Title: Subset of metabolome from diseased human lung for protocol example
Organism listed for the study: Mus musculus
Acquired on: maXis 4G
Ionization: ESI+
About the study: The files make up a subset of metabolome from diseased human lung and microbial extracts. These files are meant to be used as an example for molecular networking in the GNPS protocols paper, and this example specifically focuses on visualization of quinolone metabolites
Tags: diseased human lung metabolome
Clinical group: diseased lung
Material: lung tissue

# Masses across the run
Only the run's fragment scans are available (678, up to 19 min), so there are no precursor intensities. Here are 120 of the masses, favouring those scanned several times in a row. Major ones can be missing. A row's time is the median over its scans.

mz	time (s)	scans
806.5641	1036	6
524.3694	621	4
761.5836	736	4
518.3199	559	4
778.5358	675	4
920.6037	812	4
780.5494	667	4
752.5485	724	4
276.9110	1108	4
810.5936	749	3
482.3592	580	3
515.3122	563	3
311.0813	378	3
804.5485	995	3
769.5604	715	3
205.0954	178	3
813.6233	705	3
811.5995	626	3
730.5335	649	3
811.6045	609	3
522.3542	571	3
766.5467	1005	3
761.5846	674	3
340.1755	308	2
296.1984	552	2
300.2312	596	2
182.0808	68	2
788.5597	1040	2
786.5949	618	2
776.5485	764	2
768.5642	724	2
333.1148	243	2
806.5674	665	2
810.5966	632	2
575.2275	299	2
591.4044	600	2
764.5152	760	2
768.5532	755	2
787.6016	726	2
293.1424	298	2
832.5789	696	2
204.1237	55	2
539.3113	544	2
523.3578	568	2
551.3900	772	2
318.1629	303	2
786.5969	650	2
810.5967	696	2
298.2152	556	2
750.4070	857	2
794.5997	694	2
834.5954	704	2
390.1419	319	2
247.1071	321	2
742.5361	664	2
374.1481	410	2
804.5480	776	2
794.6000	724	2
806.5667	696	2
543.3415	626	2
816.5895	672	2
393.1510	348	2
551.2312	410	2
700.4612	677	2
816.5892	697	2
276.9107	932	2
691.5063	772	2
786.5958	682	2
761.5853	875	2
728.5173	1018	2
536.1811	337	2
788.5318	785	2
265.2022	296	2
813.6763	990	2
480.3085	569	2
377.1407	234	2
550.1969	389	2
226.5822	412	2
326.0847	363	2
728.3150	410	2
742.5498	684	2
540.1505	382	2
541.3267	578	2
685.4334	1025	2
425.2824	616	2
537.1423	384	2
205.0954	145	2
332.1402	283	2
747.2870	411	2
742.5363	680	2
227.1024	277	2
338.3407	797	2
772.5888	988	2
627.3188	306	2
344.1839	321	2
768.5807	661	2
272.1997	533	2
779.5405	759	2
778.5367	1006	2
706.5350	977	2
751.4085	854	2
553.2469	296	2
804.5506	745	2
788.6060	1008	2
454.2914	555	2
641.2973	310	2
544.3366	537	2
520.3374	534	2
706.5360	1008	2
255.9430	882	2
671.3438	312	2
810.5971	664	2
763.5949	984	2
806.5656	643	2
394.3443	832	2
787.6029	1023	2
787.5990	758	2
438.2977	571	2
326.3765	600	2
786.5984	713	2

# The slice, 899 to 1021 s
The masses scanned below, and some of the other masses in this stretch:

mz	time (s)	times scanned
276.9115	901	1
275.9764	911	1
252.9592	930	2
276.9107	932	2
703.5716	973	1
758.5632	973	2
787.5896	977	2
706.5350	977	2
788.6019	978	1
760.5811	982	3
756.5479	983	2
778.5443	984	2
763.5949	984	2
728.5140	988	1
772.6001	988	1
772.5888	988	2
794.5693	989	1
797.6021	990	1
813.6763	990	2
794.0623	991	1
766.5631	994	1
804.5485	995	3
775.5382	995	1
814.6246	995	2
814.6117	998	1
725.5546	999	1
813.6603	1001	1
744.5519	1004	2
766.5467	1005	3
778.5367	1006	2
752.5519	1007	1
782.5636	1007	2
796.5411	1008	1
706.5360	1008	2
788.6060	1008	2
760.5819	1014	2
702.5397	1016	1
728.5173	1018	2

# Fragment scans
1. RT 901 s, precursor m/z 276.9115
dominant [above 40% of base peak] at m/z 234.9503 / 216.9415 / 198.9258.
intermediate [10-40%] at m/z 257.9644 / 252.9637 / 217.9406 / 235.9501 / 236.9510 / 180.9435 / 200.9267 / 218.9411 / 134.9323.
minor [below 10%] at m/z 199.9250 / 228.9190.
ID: Likely inorganic or metal-containing ion.

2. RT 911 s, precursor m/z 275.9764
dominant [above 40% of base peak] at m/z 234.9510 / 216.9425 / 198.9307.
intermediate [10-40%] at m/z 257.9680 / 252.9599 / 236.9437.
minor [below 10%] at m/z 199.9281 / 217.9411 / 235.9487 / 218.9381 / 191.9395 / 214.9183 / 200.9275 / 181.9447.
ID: Likely inorganic or metal-containing ion.

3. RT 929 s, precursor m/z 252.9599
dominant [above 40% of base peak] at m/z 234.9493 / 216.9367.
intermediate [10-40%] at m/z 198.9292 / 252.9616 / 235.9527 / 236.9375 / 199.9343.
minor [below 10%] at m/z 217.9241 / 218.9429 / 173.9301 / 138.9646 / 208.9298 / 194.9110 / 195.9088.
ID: Likely inorganic or metal-containing ion.

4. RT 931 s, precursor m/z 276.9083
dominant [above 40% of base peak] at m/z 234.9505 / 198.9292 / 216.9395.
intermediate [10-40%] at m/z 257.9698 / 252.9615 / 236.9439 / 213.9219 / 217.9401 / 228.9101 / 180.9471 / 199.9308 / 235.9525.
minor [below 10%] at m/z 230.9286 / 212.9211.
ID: Likely inorganic or metal-containing ion.

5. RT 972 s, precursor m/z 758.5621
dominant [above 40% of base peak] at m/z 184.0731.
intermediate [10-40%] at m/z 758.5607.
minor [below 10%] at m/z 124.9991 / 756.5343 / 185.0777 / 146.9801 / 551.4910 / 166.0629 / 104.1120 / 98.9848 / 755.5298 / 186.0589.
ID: Assigned product ions: 124.9991 C2H6O4P+, 98.9848 H4O4P+. [M+H]+ of PC 34:2, C42H80NO8P.

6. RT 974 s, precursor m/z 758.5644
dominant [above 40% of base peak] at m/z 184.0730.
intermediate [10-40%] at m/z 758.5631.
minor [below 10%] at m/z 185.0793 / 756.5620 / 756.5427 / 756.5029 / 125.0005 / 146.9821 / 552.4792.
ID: Assigned ions: 146.9821 C4H4O4P+, 125.0005 C2H6O4P+. [M+H]+ of PC 34:2, C42H80NO8P.

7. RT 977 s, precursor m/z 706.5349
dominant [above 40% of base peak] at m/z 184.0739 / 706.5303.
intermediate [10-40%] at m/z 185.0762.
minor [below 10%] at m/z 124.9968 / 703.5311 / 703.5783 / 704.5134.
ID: [M+H]+ of PC 30:0, C38H76NO8P (rule-based lipid annotation).

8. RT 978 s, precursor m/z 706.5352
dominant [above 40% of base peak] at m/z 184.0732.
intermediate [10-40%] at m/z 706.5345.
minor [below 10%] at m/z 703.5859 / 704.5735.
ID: PC 30:0, C38H76NO8P, [M+H]+; phosphatidylcholine by its class-specific fragments.

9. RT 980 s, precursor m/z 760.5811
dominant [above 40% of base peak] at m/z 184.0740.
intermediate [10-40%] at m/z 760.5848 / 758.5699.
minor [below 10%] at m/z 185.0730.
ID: [M+H]+ of PC 34:1, C42H82NO8P (rule-based lipid annotation).

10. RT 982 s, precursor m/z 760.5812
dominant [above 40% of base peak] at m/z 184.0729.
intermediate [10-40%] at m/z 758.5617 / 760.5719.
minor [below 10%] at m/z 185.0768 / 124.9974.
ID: Lipid: PC 34:1 (C42H82NO8P, [M+H]+).

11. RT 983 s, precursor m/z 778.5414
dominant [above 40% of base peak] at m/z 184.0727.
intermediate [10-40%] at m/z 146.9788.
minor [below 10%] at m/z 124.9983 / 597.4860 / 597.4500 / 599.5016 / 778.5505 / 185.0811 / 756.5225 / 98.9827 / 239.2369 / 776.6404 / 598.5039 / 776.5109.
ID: Fragments: 599.5016 C39H67O4+, 185.0811 C9H13O4+, 124.9983 C2H6O4P+. C44H77NO8P+; most likely C44H76NO8P as [M+H]+. No structure assigned. Likely class: Glycerophospholipids.

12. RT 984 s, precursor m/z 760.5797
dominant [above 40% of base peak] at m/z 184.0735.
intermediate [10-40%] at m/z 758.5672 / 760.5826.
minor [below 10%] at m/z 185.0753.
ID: [M+H]+ of PC 34:1, C42H82NO8P (rule-based lipid annotation).

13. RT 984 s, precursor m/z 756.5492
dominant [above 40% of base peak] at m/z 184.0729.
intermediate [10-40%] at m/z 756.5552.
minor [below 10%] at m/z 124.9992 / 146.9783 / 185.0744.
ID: C42H79NO8P+; most likely C42H78NO8P as [M+H]+. No structure assigned. Likely class: Glycerophospholipids.

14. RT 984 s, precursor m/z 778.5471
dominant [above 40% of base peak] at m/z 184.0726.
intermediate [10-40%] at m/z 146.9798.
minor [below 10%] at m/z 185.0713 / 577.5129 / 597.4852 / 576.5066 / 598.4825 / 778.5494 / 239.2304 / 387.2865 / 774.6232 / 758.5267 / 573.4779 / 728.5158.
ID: [M+H]+ of PC 36:6, C44H76NO8P.

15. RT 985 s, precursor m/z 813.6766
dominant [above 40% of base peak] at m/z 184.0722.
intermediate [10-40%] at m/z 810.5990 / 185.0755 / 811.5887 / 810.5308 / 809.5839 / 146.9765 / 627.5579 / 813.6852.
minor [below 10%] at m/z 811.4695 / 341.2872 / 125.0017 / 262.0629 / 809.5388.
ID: C47H94N2O6P+; most likely C47H93N2O6P as [M+H]+. No structure assigned. Likely class: Sphingolipids.

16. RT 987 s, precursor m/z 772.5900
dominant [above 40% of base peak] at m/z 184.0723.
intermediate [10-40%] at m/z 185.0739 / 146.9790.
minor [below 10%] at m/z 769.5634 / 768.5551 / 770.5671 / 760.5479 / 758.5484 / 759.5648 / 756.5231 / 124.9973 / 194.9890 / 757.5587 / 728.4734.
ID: C43H83NO8P+; most likely C43H82NO8P as [M+H]+. No structure assigned. Likely class: Glycerophospholipids.

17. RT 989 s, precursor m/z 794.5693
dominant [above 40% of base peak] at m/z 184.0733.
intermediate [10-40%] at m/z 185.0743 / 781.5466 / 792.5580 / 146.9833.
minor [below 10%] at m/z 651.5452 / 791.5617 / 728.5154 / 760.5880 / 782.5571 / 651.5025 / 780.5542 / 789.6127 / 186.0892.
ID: Comes out with scan 16, and together they fit one molecule, C43H82NO8P, as [M+H]+ there and [M+Na]+ here. So this ion is probably C43H82NNaO8P+.

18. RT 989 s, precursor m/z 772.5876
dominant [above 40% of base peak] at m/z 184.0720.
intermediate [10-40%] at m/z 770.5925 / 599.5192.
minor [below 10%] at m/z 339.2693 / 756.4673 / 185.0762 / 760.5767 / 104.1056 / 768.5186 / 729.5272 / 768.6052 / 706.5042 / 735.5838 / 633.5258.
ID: Fragments: 339.2693 C24H35O+, 104.1056 C5H14NO+. C43H83NO8P+; most likely C43H82NO8P as [M+H]+. No structure assigned. Likely class: Glycerophospholipids.

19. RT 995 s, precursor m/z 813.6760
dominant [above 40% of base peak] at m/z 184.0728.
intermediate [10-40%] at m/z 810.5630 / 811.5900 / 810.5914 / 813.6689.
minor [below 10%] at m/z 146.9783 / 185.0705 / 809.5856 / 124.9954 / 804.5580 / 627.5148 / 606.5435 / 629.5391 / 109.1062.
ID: C47H94N2O6P+; most likely C47H93N2O6P as [M+H]+. No structure assigned. Likely class: Sphingolipids.

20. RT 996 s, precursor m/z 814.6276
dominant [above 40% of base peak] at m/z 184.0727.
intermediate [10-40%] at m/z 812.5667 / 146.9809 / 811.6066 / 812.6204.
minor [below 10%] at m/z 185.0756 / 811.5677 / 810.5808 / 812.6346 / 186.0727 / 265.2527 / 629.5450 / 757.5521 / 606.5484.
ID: [M+H]+ of PC 38:2, C46H88NO8P.

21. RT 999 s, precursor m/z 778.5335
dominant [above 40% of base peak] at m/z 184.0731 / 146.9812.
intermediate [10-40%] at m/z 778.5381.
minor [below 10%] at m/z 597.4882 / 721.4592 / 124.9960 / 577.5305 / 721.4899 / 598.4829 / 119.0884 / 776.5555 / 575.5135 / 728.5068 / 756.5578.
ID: Composition C42H78NNaO8P+; not identified further. Likely class: Glycerophospholipids. Another ion of the same compound would help confirm this.

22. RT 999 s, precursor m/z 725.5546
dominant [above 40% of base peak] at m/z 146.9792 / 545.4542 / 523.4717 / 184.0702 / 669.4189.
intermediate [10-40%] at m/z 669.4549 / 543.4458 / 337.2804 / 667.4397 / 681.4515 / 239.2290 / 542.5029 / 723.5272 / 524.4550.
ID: A weak lead: SM 34:1;O2, C39H79N2O6P, [M+Na]+.

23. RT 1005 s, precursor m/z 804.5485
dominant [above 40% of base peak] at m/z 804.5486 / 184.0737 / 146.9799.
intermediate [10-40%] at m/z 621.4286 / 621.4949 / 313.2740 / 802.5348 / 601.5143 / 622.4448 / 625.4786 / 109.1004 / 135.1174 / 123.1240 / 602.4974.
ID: Assigned product ions: 313.2740 C19H37O3+, 135.1174 C10H15+, 109.1004 C8H13+. C46H79NO8P+; most likely C46H78NO8P as [M+H]+. No structure assigned. Likely class: Glycerophospholipids.

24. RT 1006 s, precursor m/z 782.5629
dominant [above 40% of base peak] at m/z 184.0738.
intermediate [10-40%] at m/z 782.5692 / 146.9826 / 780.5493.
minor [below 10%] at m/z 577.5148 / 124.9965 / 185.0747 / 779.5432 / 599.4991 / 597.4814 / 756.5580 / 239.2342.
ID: Composition C42H82NNaO8P+; not identified further. Likely class: Glycerophospholipids.

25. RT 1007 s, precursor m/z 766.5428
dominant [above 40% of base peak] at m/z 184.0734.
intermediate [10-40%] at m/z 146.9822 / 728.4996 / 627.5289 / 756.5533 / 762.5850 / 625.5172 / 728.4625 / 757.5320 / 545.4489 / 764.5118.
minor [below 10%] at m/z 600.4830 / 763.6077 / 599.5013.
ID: Ion formula probably C41H78NNaO8P+. Another ion of the same compound would help confirm this.

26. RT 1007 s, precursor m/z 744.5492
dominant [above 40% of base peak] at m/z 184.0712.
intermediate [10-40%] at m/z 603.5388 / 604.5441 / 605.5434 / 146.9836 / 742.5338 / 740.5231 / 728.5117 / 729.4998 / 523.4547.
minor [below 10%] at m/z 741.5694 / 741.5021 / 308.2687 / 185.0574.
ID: Fragments: 603.5388 C39H71O4+, 146.9836 C4H4O4P+. C41H79NO8P+; most likely C41H78NO8P as [M+H]+. No structure assigned. Likely class: Glycerophospholipids.

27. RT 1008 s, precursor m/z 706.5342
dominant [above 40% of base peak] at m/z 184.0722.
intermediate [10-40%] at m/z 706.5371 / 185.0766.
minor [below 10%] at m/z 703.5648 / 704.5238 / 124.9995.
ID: phosphatidylcholine; PC 30:0; C38H76NO8P; [M+H]+.

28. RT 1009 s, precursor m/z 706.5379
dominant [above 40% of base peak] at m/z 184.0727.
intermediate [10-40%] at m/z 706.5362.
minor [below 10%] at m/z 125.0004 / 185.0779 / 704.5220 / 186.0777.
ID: [M+H]+ of PC 30:0, C38H76NO8P (rule-based lipid annotation).

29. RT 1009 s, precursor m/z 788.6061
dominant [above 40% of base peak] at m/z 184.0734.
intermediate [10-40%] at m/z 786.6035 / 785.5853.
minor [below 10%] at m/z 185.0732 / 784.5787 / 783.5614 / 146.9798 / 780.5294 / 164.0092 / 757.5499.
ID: C44H87NO8P+; most likely C44H86NO8P as [M+H]+. No structure assigned. Likely class: Glycerophospholipids.

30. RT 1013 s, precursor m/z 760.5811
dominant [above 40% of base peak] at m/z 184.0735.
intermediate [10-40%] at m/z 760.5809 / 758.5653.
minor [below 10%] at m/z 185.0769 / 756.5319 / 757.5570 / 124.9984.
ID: C42H83NO8P+; most likely C42H82NO8P as [M+H]+. No structure assigned.

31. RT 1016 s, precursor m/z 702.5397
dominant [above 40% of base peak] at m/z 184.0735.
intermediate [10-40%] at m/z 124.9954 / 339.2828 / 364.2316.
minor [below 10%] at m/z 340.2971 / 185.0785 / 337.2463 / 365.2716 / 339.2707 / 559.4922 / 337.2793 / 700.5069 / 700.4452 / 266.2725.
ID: Assigned product ions: 340.2971 C24H38N+, 339.2707 C24H35O+, 337.2463 C17H38O4P+. Composition C39H77NO7P+; not identified further. Likely class: Glycerophospholipids.

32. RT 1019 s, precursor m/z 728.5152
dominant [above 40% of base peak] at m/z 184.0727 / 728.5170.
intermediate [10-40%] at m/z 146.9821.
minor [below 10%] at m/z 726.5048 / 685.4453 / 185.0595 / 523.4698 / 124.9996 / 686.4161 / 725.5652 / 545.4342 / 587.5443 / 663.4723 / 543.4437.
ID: Assigned ions: 663.4723 C39H68O6P+, 587.5443 C39H71O3+, 523.4698 C33H63O4+, 185.0595 C12H9O2+, 146.9821 C4H4O4P+, 124.9996 C2H6O4P+. C40H75NO8P+; most likely C40H74NO8P as [M+H]+. No structure assigned. Likely class: Glycerophospholipids.

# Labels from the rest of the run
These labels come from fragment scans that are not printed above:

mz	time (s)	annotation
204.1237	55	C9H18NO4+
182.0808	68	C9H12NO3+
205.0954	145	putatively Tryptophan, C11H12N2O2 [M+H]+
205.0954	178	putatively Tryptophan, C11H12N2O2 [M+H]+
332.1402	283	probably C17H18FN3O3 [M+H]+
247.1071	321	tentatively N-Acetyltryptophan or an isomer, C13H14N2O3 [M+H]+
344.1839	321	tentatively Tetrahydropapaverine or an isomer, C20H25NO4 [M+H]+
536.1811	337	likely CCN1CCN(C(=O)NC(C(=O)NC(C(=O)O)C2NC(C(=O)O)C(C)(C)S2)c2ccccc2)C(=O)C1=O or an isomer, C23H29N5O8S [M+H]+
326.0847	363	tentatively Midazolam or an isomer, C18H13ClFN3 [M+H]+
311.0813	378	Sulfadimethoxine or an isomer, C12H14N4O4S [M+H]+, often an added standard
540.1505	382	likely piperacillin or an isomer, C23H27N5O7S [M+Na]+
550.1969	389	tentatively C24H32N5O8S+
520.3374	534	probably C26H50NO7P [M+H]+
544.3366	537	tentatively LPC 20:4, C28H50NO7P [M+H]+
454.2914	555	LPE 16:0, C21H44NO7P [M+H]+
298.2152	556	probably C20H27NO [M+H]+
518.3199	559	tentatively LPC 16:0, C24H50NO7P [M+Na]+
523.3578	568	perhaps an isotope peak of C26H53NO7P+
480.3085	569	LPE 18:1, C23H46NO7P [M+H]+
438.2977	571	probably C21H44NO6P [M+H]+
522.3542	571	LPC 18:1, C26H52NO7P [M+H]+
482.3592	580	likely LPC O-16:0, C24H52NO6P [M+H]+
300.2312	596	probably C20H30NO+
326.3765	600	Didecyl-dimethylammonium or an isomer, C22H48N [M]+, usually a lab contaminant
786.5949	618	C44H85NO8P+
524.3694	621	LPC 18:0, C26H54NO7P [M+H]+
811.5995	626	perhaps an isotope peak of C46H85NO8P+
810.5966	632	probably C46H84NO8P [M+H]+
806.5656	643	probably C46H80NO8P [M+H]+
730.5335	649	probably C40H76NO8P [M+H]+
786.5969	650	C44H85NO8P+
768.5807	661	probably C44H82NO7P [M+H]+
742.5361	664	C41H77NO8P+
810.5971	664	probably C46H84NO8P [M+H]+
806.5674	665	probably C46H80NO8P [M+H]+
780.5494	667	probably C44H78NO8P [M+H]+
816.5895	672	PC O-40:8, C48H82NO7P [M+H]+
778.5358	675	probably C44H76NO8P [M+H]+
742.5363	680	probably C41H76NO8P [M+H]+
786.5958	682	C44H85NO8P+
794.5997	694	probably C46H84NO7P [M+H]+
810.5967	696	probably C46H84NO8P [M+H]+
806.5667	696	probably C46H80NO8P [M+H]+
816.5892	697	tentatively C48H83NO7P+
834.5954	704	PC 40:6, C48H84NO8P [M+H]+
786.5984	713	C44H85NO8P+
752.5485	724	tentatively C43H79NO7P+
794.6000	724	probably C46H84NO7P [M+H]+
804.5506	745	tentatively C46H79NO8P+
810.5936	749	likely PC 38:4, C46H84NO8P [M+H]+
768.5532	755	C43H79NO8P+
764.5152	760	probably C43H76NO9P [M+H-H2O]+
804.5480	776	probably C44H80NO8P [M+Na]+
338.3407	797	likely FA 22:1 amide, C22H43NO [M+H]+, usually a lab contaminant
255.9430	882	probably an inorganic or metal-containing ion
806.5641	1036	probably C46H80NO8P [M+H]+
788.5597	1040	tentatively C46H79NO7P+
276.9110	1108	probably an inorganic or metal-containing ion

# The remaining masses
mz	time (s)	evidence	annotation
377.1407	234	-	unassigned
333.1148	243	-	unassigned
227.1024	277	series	likely a PEG-type polymer or detergent, in a series with steps of C2H4O
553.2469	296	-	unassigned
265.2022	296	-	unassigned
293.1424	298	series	likely a PEG-type polymer or detergent, in a series with steps of C2H4O
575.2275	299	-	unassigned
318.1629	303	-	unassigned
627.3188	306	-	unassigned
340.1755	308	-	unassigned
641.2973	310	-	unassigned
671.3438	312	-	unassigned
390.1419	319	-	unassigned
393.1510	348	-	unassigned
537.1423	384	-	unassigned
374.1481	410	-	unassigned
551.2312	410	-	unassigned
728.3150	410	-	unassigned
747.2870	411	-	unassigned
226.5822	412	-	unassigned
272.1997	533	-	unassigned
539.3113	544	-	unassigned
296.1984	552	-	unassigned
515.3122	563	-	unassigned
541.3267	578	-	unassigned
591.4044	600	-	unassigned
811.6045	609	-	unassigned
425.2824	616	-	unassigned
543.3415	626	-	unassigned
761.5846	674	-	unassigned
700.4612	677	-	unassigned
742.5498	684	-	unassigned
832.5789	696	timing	probably [M+Na]+ of the molecule that gives 810.5967 (C46H84NO8P)
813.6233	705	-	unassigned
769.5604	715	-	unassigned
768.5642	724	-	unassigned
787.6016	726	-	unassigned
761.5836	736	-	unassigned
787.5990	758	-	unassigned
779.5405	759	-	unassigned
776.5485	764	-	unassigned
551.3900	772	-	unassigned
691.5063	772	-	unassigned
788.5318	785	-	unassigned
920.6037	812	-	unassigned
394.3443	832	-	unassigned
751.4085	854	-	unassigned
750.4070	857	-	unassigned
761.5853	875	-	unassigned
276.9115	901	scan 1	probably an inorganic or metal-containing ion
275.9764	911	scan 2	probably an inorganic or metal-containing ion
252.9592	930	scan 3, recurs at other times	probably an inorganic or metal-containing ion (perhaps background, or a peak's tail)
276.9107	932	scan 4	probably an inorganic or metal-containing ion
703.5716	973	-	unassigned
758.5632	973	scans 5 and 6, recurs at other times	PC 34:2, C42H80NO8P [M+H]+ (perhaps background, or a peak's tail)
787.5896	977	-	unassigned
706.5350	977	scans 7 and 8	PC 30:0, C38H76NO8P [M+H]+
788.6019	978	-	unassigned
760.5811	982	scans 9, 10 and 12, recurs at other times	PC 34:1, C42H82NO8P [M+H]+ (perhaps background, or a peak's tail)
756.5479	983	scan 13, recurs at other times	probably C42H78NO8P [M+H]+ (perhaps background, or a peak's tail)
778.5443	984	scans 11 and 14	PC 36:6, C44H76NO8P [M+H]+
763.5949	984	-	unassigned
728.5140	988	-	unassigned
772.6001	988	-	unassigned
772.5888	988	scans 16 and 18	probably C43H82NO8P [M+H]+
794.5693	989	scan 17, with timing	probably [M+Na]+ of the molecule that gives 772.5888 (C43H82NO8P)
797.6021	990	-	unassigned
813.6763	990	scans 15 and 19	probably C47H93N2O6P [M+H]+
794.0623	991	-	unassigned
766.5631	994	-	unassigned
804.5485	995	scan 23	probably C46H78NO8P [M+H]+
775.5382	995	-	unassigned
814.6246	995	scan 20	PC 38:2, C46H88NO8P [M+H]+
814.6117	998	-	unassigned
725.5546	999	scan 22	tentatively SM 34:1;O2, C39H79N2O6P [M+Na]+
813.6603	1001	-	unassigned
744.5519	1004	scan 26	probably C41H78NO8P [M+H]+
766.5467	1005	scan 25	tentatively C41H78NNaO8P+
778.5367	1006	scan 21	probably C42H78NNaO8P+
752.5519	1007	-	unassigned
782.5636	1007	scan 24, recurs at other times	C42H82NNaO8P+ (perhaps background, or a peak's tail)
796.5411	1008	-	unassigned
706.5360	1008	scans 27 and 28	PC 30:0, C38H76NO8P [M+H]+
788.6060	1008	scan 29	probably C44H86NO8P [M+H]+
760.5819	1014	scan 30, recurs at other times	probably C42H82NO8P [M+H]+ (perhaps background, or a peak's tail)
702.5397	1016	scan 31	C39H77NO7P+
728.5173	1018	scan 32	probably C40H74NO8P [M+H]+
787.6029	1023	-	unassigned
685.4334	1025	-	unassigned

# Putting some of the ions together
- At 696 s, 2 masses probably come from one molecule, C46H84NO8P: 810.5967 [M+H]+ and 832.5789 [M+Na]+.
- At 988 s, 2 masses probably come from one molecule, C43H82NO8P: 772.5888 [M+H]+ and 794.5693 [M+Na]+.